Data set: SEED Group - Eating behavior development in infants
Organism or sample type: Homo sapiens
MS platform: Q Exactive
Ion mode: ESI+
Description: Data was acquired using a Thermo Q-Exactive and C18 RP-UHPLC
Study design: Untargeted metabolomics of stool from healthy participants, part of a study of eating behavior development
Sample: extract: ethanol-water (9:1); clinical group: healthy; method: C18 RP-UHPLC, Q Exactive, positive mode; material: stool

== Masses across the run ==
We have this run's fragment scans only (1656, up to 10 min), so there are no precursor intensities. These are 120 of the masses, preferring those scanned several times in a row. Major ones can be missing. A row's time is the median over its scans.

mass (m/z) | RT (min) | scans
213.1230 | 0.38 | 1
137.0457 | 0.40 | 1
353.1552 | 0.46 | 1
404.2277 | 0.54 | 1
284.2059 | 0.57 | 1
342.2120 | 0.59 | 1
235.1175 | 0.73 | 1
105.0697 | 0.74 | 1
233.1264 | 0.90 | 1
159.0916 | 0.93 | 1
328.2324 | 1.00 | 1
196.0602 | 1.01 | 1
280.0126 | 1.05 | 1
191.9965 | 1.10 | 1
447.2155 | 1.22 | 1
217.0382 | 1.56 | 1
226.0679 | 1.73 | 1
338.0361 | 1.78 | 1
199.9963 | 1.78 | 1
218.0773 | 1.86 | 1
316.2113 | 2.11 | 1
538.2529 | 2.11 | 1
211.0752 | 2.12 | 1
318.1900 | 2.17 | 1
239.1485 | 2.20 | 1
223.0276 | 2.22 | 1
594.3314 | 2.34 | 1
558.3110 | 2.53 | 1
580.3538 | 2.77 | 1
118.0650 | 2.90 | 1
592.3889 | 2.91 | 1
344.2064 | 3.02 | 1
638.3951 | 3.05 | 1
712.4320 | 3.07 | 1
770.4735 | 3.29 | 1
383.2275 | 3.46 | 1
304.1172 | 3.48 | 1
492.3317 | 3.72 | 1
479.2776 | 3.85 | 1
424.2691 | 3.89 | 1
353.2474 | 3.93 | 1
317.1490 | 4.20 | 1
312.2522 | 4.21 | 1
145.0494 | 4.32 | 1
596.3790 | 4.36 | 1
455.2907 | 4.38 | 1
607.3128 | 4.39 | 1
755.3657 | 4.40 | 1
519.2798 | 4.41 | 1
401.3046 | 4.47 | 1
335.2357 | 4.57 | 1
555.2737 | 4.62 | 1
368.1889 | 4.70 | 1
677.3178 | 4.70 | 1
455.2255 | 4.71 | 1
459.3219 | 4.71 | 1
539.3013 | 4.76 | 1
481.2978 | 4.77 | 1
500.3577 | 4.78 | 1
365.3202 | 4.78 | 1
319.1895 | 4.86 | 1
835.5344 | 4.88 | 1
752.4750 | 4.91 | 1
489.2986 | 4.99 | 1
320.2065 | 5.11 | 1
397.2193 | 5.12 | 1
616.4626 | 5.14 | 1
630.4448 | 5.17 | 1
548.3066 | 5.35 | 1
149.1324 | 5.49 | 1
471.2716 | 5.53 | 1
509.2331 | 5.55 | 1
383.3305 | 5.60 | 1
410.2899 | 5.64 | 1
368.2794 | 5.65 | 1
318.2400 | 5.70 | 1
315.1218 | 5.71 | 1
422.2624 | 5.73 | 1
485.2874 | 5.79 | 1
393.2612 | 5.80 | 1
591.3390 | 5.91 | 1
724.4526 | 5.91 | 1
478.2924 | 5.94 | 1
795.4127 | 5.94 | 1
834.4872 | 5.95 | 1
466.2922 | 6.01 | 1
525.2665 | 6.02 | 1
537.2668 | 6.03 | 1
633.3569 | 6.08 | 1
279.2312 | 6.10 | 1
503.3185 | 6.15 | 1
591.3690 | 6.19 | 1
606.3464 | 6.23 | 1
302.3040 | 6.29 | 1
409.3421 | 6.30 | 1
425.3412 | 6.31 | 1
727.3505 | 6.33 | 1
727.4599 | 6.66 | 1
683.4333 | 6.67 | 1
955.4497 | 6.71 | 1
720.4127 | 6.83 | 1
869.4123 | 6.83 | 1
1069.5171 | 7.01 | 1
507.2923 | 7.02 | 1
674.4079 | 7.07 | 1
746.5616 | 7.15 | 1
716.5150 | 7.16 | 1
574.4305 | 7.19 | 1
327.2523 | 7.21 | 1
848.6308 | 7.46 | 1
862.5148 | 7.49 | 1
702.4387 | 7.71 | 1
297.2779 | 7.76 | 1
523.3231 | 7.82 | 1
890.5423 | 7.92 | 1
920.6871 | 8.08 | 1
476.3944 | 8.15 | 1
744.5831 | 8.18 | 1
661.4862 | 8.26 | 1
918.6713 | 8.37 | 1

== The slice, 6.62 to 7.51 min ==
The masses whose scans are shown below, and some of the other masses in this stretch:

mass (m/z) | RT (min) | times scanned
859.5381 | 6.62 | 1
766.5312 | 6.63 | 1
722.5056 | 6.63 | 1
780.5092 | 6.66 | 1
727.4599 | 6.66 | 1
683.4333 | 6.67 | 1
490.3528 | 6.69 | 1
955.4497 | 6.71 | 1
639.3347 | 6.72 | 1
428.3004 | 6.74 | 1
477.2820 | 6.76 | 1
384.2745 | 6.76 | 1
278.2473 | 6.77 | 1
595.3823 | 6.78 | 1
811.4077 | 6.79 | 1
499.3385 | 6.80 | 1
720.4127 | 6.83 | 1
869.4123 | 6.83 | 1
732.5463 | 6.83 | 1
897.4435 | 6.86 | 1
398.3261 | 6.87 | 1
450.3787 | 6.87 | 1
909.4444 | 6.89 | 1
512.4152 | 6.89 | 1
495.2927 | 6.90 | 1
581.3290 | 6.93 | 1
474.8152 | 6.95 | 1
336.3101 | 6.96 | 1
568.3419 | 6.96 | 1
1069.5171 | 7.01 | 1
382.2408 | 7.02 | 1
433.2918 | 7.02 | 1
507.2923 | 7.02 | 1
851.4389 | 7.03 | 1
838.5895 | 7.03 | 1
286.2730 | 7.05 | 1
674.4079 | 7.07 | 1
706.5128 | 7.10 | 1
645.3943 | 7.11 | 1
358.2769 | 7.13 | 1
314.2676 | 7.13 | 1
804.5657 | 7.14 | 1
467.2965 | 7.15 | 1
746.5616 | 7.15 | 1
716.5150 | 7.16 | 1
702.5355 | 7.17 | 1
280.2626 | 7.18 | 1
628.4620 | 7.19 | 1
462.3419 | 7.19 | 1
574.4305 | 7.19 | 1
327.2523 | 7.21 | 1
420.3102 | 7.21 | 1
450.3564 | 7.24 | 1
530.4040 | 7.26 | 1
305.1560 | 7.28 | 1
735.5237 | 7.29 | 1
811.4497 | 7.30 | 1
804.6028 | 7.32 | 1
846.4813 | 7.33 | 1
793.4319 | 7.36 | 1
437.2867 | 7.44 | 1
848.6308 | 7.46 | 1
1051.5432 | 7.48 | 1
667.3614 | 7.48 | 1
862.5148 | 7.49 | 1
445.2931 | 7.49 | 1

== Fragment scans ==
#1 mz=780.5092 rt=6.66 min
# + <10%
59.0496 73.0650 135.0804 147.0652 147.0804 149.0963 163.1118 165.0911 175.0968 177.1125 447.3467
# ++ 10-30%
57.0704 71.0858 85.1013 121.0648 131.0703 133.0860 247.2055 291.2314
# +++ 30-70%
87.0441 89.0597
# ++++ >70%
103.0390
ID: Likely formula C39H70O14 ([M+NH4]+, ion C39H74NO14+). (p = 0.98). Likely class: Phenol ethers.
Assigned peaks:
57.0704: C4H9+
59.0496: C3H7O+
71.0858: C5H11+
85.1013: C6H13+
87.0441: C4H7O2+
89.0597: C4H9O2+
103.0390: C4H7O3+
121.0648: C8H9O+
131.0703: C6H11O3+
147.0652: C6H11O4+
147.0804: C10H11O+
149.0963: C10H13O+
165.0911: C10H13O2+
175.0968: C8H15O4+
177.1125: C8H17O4+
247.2055: C17H27O+
291.2314: C19H31O2+
Chance of each structure for C39H70O14 [M+NH4]+:
CCCCCCCCCc1ccc(OCCOCCOCCOCCOCCOCCOCCOCCOCCOCCOCCOCC(=O)O)cc1: 43%
CCC(C)CCC(CC)c1ccc(OCCOCCOCCOCCOCCOCCOCCOCCOCCOCCOCCOCC(=O)O)cc1: 6%
something else: 51%

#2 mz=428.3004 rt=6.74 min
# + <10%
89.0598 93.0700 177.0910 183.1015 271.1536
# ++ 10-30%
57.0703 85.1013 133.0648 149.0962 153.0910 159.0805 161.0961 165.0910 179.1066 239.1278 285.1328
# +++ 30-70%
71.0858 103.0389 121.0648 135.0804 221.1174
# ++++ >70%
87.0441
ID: Tentatively 2-[2-[2-[2-(4-nonylphenoxy)ethoxy]ethoxy]ethoxy]acetic acid, CCCCCCCCCc1ccc(OCCOCCOCCOCC(=O)O)cc1 or a related isomer (C23H38O6, [M+NH4]+). (p = 0.51).
Assigned peaks:
57.0703: C4H9+
71.0858: C5H11+
85.1013: C6H13+
87.0441: C4H7O2+
93.0700: C7H9+
103.0389: C4H7O3+
121.0648: C8H9O+
133.0648: C9H9O+
135.0804: C9H11O+
149.0962: C10H13O+
153.0910: C9H13O2+
159.0805: C11H11O+
161.0961: C11H13O+
165.0910: C10H13O2+
177.0910: C11H13O2+
179.1066: C11H15O2+
183.1015: C10H15O3+
221.1174: C13H17O3+
239.1278: C13H19O4+
271.1536: C14H23O5+
285.1328: C14H21O6+
Chance of each structure for C23H38O6 [M+NH4]+:
2-[2-[2-[2-(4-nonylphenoxy)ethoxy]ethoxy]ethoxy]acetic acid, CCCCCCCCCc1ccc(OCCOCCOCCOCC(=O)O)cc1: 11%
CCC(C)CCC(CC)c1ccc(OCCOCCOCCOCC(=O)O)cc1: 8%
something else: 81%

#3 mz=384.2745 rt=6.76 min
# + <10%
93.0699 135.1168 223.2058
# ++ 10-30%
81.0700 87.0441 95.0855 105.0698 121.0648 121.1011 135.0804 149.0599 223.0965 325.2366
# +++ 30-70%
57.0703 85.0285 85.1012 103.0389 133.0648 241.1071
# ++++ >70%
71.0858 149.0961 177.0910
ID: Likely formula C21H34O5 ([M+NH4]+, ion C21H38NO5+). (p = 0.87).
Assigned peaks:
57.0703: C4H9+
71.0858: C5H11+
81.0700: C6H9+
85.0285: C4H5O2+
85.1012: C6H13+
87.0441: C4H7O2+
93.0699: C7H9+
95.0855: C7H11+
103.0389: C4H7O3+
105.0698: C8H9+
121.0648: C8H9O+
121.1011: C9H13+
133.0648: C9H9O+
135.0804: C9H11O+
135.1168: C10H15+
149.0599: C9H9O2+
149.0961: C10H13O+
177.0910: C11H13O2+
223.2058: C15H27O+
241.1071: C12H17O5+
325.2366: C19H33O4+

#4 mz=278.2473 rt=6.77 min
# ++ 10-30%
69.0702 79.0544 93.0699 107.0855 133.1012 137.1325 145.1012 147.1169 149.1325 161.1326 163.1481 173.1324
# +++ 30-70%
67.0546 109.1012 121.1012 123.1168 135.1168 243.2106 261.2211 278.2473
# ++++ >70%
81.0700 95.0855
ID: Composition C18H32NO+; not identified further. (p = 0.96).
Assigned peaks:
67.0546: C5H7+
69.0702: C5H9+
79.0544: C6H7+
81.0700: C6H9+
93.0699: C7H9+
95.0855: C7H11+
107.0855: C8H11+
109.1012: C8H13+
121.1012: C9H13+
123.1168: C9H15+
135.1168: C10H15+
137.1325: C10H17+
145.1012: C11H13+
147.1169: C11H15+
149.1325: C11H17+
161.1326: C12H17+
163.1481: C12H19+
243.2106: C18H27+
261.2211: C18H29O+
278.2473: precursor

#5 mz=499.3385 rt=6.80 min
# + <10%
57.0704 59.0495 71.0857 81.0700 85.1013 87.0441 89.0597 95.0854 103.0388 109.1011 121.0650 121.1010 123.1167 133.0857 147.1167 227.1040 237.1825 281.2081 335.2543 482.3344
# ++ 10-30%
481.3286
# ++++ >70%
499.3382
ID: Likely formula C29H48O5 ([M+Na]+, ion C29H48NaO5+). (p = 0.96).
Assigned peaks:
57.0704: C4H9+
59.0495: C3H7O+
71.0857: C5H11+
81.0700: C6H9+
85.1013: C6H13+
87.0441: C4H7O2+
95.0854: C7H11+
103.0388: C4H7O3+
109.1011: C8H13+
121.0650: C8H9O+
121.1010: C9H13+
123.1167: C9H15+
147.1167: C11H15+
227.1040: C13H16NaO2+
237.1825: C13H26NaO2+
281.2081: C15H30NaO3+
335.2543: C19H36NaO3+
481.3286: C29H46NaO4+
499.3382: precursor
Chance of each structure for C29H48O5 [M+Na]+:
CC1=C(C)C(=O)C(CCC(C)(O)CCCC(C)CCCC(C)CCCC(C)C(=O)O)=C(C)C1=O: 16%
Cc1c(C)c2c(c(C)c1O)CCC(C)(CCCC(C)CCCC(C)(O)CCCC(C)C(=O)O)O2 (in silico): 5%
something else: 79%

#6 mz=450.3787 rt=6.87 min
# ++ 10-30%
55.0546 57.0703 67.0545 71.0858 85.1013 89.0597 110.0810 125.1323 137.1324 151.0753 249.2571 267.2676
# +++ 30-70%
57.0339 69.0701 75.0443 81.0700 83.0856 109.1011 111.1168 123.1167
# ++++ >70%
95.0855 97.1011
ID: Likely formula C24H48O6 ([M+NH4]+, ion C24H52NO6+). (p = 0.96). Likely class: Fatty Acyls.
Assigned peaks:
55.0546: C4H7+
57.0339: C3H5O+
57.0703: C4H9+
67.0545: C5H7+
69.0701: C5H9+
71.0858: C5H11+
75.0443: C3H7O2+
81.0700: C6H9+
83.0856: C6H11+
85.1013: C6H13+
95.0855: C7H11+
97.1011: C7H13+
109.1011: C8H13+
111.1168: C8H15+
123.1167: C9H15+
125.1323: C9H17+
137.1324: C10H17+
151.0753: C9H11O2+

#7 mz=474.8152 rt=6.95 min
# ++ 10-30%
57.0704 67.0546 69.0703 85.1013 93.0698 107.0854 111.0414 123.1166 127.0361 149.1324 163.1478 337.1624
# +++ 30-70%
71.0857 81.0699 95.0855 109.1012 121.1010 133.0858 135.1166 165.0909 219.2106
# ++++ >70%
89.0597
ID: Small ions: 163.1478 C12H19+, 149.1324 C11H17+, 135.1166 C10H15+, 123.1166 C9H15+, 121.1010 C9H13+, 109.1012 C8H13+, 107.0854 C8H11+, 95.0855 C7H11+, 93.0698 C7H9+, 89.0597 C4H9O2+, 85.1013 C6H13+, 81.0699 C6H9+, 71.0857 C5H11+, 69.0703 C5H9+, 67.0546 C5H7+, 57.0704 C4H9+. Often a marker: 89.0597 (polyethylene glycol unit); isomers are possible.

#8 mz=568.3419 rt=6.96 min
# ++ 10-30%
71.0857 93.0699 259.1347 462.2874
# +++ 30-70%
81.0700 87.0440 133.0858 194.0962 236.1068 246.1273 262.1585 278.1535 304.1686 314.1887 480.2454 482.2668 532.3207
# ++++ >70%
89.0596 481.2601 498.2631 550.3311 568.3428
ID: Losses from the precursor: H2O to 550.3311, 2 H2O to 532.3207. Small ions: 93.0699 C7H9+, 89.0596 C4H9O2+, 87.0440 C4H7O2+, 81.0700 C6H9+, 71.0857 C5H11+. Often a marker: 89.0596 (polyethylene glycol unit); isomers are possible.

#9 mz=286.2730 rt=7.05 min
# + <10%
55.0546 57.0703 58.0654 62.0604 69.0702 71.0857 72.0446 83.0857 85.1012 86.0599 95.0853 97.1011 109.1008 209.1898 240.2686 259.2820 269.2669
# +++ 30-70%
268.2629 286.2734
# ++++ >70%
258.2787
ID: Likely formula C17H35NO2 ([M+H]+, ion C17H36NO2+). (p = 0.93).
Assigned peaks:
57.0703: C4H9+
62.0604: C2H8NO+
71.0857: C5H11+
72.0446: C3H6NO+
240.2686: C16H34N+
258.2787: C16H36NO+
268.2629: C17H34NO+
286.2734: precursor

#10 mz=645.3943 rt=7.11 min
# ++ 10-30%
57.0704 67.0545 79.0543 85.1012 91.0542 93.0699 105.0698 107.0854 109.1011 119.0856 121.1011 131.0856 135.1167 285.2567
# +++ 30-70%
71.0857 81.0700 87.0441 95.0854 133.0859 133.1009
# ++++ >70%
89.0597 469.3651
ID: Small ions: 135.1167 C10H15+, 131.0856 C10H11+, 121.1011 C9H13+, 119.0856 C9H11+, 109.1011 C8H13+, 107.0854 C8H11+, 105.0698 C8H9+, 95.0854 C7H11+, 93.0699 C7H9+, 91.0542 C7H7+, 89.0597 C4H9O2+, 87.0441 C4H7O2+, 85.1012 C6H13+, 81.0700 C6H9+, 79.0543 C6H7+, 71.0857 C5H11+, 67.0545 C5H7+, 57.0704 C4H9+. Often a marker: 91.0542 (benzyl or tropylium), 89.0597 (polyethylene glycol unit); isomers are possible. Ranked ion formulas (unconfirmed): C32H57N2O11+ 0.16.

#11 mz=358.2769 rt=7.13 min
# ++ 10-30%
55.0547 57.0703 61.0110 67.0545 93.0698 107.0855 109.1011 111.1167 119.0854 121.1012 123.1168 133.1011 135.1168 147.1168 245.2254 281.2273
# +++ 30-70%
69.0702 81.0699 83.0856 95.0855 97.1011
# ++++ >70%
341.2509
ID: Best formula C20H39NO2S as [M+H]+; not identified further.
Assigned peaks:
55.0547: C4H7+
57.0703: C4H9+
61.0110: C2H5S+
67.0545: C5H7+
69.0702: C5H9+
81.0699: C6H9+
83.0856: C6H11+
93.0698: C7H9+
95.0855: C7H11+
97.1011: C7H13+
107.0855: C8H11+
109.1011: C8H13+
111.1167: C8H15+
119.0854: C9H11+
121.1012: C9H13+
123.1168: C9H15+
135.1168: C10H15+
147.1168: C11H15+
245.2254: C18H29+
341.2509: C20H37O2S+

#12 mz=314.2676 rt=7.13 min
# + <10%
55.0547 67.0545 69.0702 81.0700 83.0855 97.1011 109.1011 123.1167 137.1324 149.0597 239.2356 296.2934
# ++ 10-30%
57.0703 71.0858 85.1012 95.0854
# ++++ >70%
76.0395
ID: [M+H]+ of N-palmitoylglycine (C18H35NO3); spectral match. CCCCCCCCCCCCCCCC(=O)NCC(=O)O The spectrum does not place double bonds or branches. Belongs to Organic acids and derivatives > Carboxylic acids and derivatives.
Assigned peaks:
55.0547: C4H7+
57.0703: C4H9+
67.0545: C5H7+
69.0702: C5H9+
71.0858: C5H11+
76.0395: C2H6NO2+
81.0700: C6H9+
83.0855: C6H11+
85.1012: C6H13+
95.0854: C7H11+
97.1011: C7H13+
109.1011: C8H13+
123.1167: C9H15+

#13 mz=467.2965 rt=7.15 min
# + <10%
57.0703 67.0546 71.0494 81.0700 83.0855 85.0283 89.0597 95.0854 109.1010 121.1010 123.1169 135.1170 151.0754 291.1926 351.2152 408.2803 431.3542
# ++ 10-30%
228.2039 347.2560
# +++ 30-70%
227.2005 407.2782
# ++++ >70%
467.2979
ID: Likely formula C24H44O7 ([M+Na]+, ion C24H44NaO7+). (p = 0.96).
Assigned peaks:
57.0703: C4H9+
67.0546: C5H7+
71.0494: C4H7O+
81.0700: C6H9+
83.0855: C6H11+
85.0283: C4H5O2+
95.0854: C7H11+
109.1010: C8H13+
121.1010: C9H13+
123.1169: C9H15+
135.1170: C10H15+
151.0754: C9H11O2+
227.2005: C14H27O2+
291.1926: C16H28NaO3+
347.2560: C20H36NaO3+
351.2152: C18H32NaO5+
467.2979: precursor

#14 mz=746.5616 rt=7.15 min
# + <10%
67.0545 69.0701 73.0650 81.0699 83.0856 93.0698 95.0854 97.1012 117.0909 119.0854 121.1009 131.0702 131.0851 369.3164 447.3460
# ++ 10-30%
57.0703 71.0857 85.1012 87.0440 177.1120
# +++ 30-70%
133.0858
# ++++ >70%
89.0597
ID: Likely formula C37H76O13 ([M+NH4]+, ion C37H80NO13+). (p = 0.96). Likely class: Organooxygen compounds.
Assigned peaks:
57.0703: C4H9+
71.0857: C5H11+
73.0650: C4H9O+
85.1012: C6H13+
87.0440: C4H7O2+
89.0597: C4H9O2+
117.0909: C6H13O2+
177.1120: C8H17O4+

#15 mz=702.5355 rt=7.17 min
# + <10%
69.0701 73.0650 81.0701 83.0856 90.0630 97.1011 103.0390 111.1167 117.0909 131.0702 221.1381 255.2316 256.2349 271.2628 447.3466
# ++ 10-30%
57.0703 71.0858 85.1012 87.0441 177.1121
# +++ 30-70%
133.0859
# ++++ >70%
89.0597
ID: Likely formula C35H72O12 ([M+NH4]+, ion C35H76NO12+). (p = 0.95). Likely class: Organooxygen compounds.
Assigned peaks:
57.0703: C4H9+
71.0858: C5H11+
73.0650: C4H9O+
85.1012: C6H13+
87.0441: C4H7O2+
89.0597: C4H9O2+
103.0390: C4H7O3+
117.0909: C6H13O2+
177.1121: C8H17O4+
255.2316: C16H31O2+

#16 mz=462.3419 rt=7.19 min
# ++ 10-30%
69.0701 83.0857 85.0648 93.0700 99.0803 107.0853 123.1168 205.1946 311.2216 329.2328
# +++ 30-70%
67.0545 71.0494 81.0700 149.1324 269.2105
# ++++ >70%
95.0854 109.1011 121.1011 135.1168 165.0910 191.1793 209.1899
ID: Appears at about the same time as scan 13, and the two masses fit one molecule, C24H44O7, as [M+Na]+ there and [M+NH4]+ here. So this ion is probably C24H48NO7+.
Assigned peaks:
67.0545: C5H7+
69.0701: C5H9+
71.0494: C4H7O+
81.0700: C6H9+
83.0857: C6H11+
85.0648: C5H9O+
93.0700: C7H9+
95.0854: C7H11+
99.0803: C6H11O+
107.0853: C8H11+
109.1011: C8H13+
121.1011: C9H13+
123.1168: C9H15+
135.1168: C10H15+
149.1324: C11H17+
165.0910: C10H13O2+
191.1793: C14H23+
205.1946: C15H25+
209.1899: C14H25O+
269.2105: C16H29O3+
329.2328: C18H33O5+

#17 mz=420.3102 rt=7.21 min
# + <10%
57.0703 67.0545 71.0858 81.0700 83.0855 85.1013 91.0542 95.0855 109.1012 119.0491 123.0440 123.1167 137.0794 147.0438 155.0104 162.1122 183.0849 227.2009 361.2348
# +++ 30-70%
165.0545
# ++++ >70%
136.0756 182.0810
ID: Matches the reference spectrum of Tyr-C16:0. Formula C25H41NO4, ion [M+H]+, structure CCCCCCCCCCCCCCCC(=O)NC(Cc1ccc(O)cc1)C(=O)O. The spectrum does not place double bonds or branches. Class: Organic acids and derivatives / Carboxylic acids and derivatives.
Assigned peaks:
57.0703: C4H9+
67.0545: C5H7+
71.0858: C5H11+
81.0700: C6H9+
83.0855: C6H11+
85.1013: C6H13+
91.0542: C7H7+
95.0855: C7H11+
109.1012: C8H13+
119.0491: C8H7O+
123.0440: C7H7O2+
123.1167: C9H15+
136.0756: C8H10NO+
147.0438: C9H7O2+
165.0545: C9H9O3+
182.0810: C9H12NO3+

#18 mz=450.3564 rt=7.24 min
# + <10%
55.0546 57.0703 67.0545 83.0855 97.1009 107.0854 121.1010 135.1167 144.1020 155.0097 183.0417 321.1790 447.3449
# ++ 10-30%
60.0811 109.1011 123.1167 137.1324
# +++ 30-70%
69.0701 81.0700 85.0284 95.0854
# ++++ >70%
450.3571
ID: Composition C27H48NO4+; not identified further. (p = 0.99).
Assigned peaks:
55.0546: C4H7+
57.0703: C4H9+
60.0811: C3H10N+
67.0545: C5H7+
69.0701: C5H9+
81.0700: C6H9+
83.0855: C6H11+
85.0284: C4H5O2+
95.0854: C7H11+
97.1009: C7H13+
107.0854: C8H11+
109.1011: C8H13+
121.1010: C9H13+
123.1167: C9H15+
135.1167: C10H15+
137.1324: C10H17+
144.1020: C7H14NO2+
450.3571: precursor

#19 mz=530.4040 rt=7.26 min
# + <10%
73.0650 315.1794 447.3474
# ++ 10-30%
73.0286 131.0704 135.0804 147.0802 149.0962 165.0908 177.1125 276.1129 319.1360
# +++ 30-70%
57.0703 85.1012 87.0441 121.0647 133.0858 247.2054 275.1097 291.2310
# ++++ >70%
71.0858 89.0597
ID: Likely formula C29H52O7 ([M+NH4]+, ion C29H56NO7+). (p = 0.97).
Assigned peaks:
57.0703: C4H9+
71.0858: C5H11+
73.0286: C3H5O2+
73.0650: C4H9O+
85.1012: C6H13+
87.0441: C4H7O2+
121.0647: C8H9O+
131.0704: C6H11O3+
135.0804: C9H11O+
147.0802: C10H11O+
149.0962: C10H13O+
165.0908: C10H13O2+
247.2054: C17H27O+
291.2310: C19H31O2+
315.1794: C16H27O6+
447.3474: C28H47O4+
Chance of each structure for C29H52O7 [M+NH4]+:
CCCCCCCCCc1ccc(OCCOCCOCCOCCOCCOCCOCC)cc1: 6%
CCCCCCCCCCCc1ccc(OCCOCCOCCOCCOCCOCCO)cc1 (in silico): 5%
something else: 89%

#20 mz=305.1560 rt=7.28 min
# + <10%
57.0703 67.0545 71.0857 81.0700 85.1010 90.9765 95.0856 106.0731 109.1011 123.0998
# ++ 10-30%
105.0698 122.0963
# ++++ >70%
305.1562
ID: [M+Na]+ of C12H26O7, probably Hexaethylene glycol, OCCOCCOCCOCCOCCOCCO. This ion alone may not settle the call. (p = 0.85).
Assigned peaks:
57.0703: C4H9+
71.0857: C5H11+
81.0700: C6H9+
95.0856: C7H11+
105.0698: C8H9+
109.1011: C8H13+
305.1562: precursor

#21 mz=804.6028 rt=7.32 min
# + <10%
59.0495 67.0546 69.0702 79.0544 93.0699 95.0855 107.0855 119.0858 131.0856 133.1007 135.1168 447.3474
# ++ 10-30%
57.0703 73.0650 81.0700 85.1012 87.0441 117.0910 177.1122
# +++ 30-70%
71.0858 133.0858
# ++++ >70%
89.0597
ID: Likely formula C40H82O14 ([M+NH4]+, ion C40H86NO14+). (p = 0.91). Likely class: Organooxygen compounds.
Assigned peaks:
57.0703: C4H9+
59.0495: C3H7O+
67.0546: C5H7+
69.0702: C5H9+
71.0858: C5H11+
73.0650: C4H9O+
79.0544: C6H7+
81.0700: C6H9+
85.1012: C6H13+
87.0441: C4H7O2+
89.0597: C4H9O2+
93.0699: C7H9+
95.0855: C7H11+
107.0855: C8H11+
117.0910: C6H13O2+
119.0858: C9H11+
131.0856: C10H11+
135.1168: C10H15+
177.1122: C8H17O4+
Chance of each structure for C40H82O14 [M+NH4]+:
CCCCCCCCCCCCCCOCCOCCOCCOCCOCCOCCOCCOCCOCCOCCOCCOCCOCCO: 51%
something else: 49%

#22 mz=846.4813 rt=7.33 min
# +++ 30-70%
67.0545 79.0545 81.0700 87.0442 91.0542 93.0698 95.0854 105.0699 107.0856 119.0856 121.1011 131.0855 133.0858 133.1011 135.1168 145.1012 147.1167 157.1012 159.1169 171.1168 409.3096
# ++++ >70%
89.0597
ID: Small ions: 171.1168 C13H15+, 159.1169 C12H15+, 157.1012 C12H13+, 147.1167 C11H15+, 145.1012 C11H13+, 135.1168 C10H15+, 131.0855 C10H11+, 121.1011 C9H13+, 119.0856 C9H11+, 107.0856 C8H11+, 105.0699 C8H9+, 95.0854 C7H11+, 93.0698 C7H9+, 91.0542 C7H7+, 89.0597 C4H9O2+, 87.0442 C4H7O2+, 81.0700 C6H9+, 79.0545 C6H7+, 67.0545 C5H7+. Often a marker: 91.0542 (benzyl or tropylium), 89.0597 (polyethylene glycol unit); isomers are possible.

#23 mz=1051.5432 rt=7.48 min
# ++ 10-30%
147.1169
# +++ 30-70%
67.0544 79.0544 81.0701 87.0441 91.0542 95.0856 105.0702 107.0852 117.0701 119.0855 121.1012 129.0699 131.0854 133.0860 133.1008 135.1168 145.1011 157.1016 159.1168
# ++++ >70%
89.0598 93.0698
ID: Small ions: 159.1168 C12H15+, 157.1016 C12H13+, 147.1169 C11H15+, 145.1011 C11H13+, 135.1168 C10H15+, 131.0854 C10H11+, 129.0699 C10H9+, 121.1012 C9H13+, 119.0855 C9H11+, 117.0701 C9H9+, 107.0852 C8H11+, 105.0702 C8H9+, 95.0856 C7H11+, 93.0698 C7H9+, 91.0542 C7H7+, 89.0598 C4H9O2+, 87.0441 C4H7O2+, 81.0701 C6H9+, 79.0544 C6H7+, 67.0544 C5H7+. Often a marker: 91.0542 (benzyl or tropylium), 89.0598 (polyethylene glycol unit); isomers are possible.

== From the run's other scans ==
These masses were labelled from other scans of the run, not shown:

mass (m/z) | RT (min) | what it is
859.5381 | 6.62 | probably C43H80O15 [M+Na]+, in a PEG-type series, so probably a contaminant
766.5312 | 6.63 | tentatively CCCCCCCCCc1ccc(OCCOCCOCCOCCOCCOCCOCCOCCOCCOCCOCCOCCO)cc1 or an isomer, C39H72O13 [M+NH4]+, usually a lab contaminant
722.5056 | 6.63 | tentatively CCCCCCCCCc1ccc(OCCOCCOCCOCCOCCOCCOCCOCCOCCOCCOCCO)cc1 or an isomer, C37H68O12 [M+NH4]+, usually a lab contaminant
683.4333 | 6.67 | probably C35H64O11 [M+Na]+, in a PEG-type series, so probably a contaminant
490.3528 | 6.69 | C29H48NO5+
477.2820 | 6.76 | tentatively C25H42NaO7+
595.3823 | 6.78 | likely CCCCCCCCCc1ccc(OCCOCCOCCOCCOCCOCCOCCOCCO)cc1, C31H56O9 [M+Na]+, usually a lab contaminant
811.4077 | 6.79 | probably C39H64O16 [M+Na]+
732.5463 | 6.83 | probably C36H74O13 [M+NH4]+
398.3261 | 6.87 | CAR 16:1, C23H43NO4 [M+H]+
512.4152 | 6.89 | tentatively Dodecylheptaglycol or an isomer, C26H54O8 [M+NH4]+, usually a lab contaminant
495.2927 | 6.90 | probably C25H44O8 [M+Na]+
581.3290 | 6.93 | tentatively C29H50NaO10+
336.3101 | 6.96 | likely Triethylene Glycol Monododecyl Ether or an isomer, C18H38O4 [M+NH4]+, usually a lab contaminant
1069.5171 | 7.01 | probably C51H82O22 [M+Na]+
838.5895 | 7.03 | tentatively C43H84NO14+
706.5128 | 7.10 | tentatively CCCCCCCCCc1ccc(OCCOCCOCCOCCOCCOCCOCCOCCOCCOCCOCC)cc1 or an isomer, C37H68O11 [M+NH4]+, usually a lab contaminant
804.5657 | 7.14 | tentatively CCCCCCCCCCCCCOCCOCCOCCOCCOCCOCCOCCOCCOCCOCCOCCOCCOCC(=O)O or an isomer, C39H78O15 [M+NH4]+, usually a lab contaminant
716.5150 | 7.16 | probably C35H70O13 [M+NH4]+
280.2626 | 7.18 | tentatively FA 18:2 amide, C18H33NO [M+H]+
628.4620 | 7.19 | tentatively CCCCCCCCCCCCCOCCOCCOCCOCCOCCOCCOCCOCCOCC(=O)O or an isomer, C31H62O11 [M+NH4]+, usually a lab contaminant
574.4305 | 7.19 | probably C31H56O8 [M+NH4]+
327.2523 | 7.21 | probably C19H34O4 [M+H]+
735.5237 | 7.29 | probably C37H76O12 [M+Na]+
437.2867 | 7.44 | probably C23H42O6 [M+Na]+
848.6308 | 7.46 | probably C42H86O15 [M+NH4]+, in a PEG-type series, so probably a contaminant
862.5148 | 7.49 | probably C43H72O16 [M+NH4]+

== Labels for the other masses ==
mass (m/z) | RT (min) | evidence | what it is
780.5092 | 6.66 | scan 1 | probably C39H70O14 [M+NH4]+
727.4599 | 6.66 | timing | probably [M+Na]+ of the molecule that gives 722.5056 (C37H68O12), usually a lab contaminant
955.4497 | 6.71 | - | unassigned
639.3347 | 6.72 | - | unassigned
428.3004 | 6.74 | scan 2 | tentatively 2-[2-[2-[2-(4-nonylphenoxy)ethoxy]ethoxy]ethoxy]acetic acid or an isomer, C23H38O6 [M+NH4]+, usually a lab contaminant
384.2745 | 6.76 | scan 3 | probably C21H34O5 [M+NH4]+
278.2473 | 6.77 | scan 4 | C18H32NO+
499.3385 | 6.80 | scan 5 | probably C29H48O5 [M+Na]+
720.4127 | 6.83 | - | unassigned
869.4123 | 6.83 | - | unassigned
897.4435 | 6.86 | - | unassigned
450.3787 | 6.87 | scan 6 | probably C24H48O6 [M+NH4]+
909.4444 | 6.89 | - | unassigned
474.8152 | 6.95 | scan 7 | unassigned
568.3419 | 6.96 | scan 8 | unassigned
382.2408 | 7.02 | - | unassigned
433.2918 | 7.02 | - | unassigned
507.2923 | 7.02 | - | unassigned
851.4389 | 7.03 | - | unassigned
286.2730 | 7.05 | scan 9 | probably C17H35NO2 [M+H]+
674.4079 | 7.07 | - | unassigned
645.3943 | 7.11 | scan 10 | unassigned
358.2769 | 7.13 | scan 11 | probably C20H39NO2S [M+H]+
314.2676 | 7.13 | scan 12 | putatively N-palmitoylglycine or an isomer, C18H35NO3 [M+H]+
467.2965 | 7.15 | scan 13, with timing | probably [M+Na]+ of the molecule that gives 462.3419 (C24H44O7)
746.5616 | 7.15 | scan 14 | probably C37H76O13 [M+NH4]+
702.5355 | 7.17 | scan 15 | probably C35H72O12 [M+NH4]+
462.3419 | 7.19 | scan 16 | probably C24H44O7 [M+NH4]+
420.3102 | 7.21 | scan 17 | putatively Tyr-C16:0 or an isomer, C25H41NO4 [M+H]+
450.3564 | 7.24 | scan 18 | C27H48NO4+
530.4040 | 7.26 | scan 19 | probably C29H52O7 [M+NH4]+
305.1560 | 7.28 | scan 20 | likely Hexaethylene glycol, C12H26O7 [M+Na]+, usually a lab contaminant
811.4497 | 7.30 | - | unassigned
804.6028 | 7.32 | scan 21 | probably C40H82O14 [M+NH4]+, in a PEG-type series, so probably a contaminant
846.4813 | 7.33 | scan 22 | unassigned
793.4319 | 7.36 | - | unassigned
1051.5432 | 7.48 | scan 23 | unassigned
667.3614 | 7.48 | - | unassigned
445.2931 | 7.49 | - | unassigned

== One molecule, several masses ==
- At 6.63 min, 2 masses probably come from one molecule, tentatively CCCCCCCCCc1ccc(OCCOCCOCCOCCOCCOCCOCCOCCOCCOCCOCCO)cc1 or an isomer (C37H68O12), usually a lab contaminant: 722.5056 [M+NH4]+ and 727.4599 [M+Na]+.
- At 7.19 min, 2 masses probably come from one molecule, C24H44O7: 462.3419 [M+NH4]+ and 467.2965 [M+Na]+.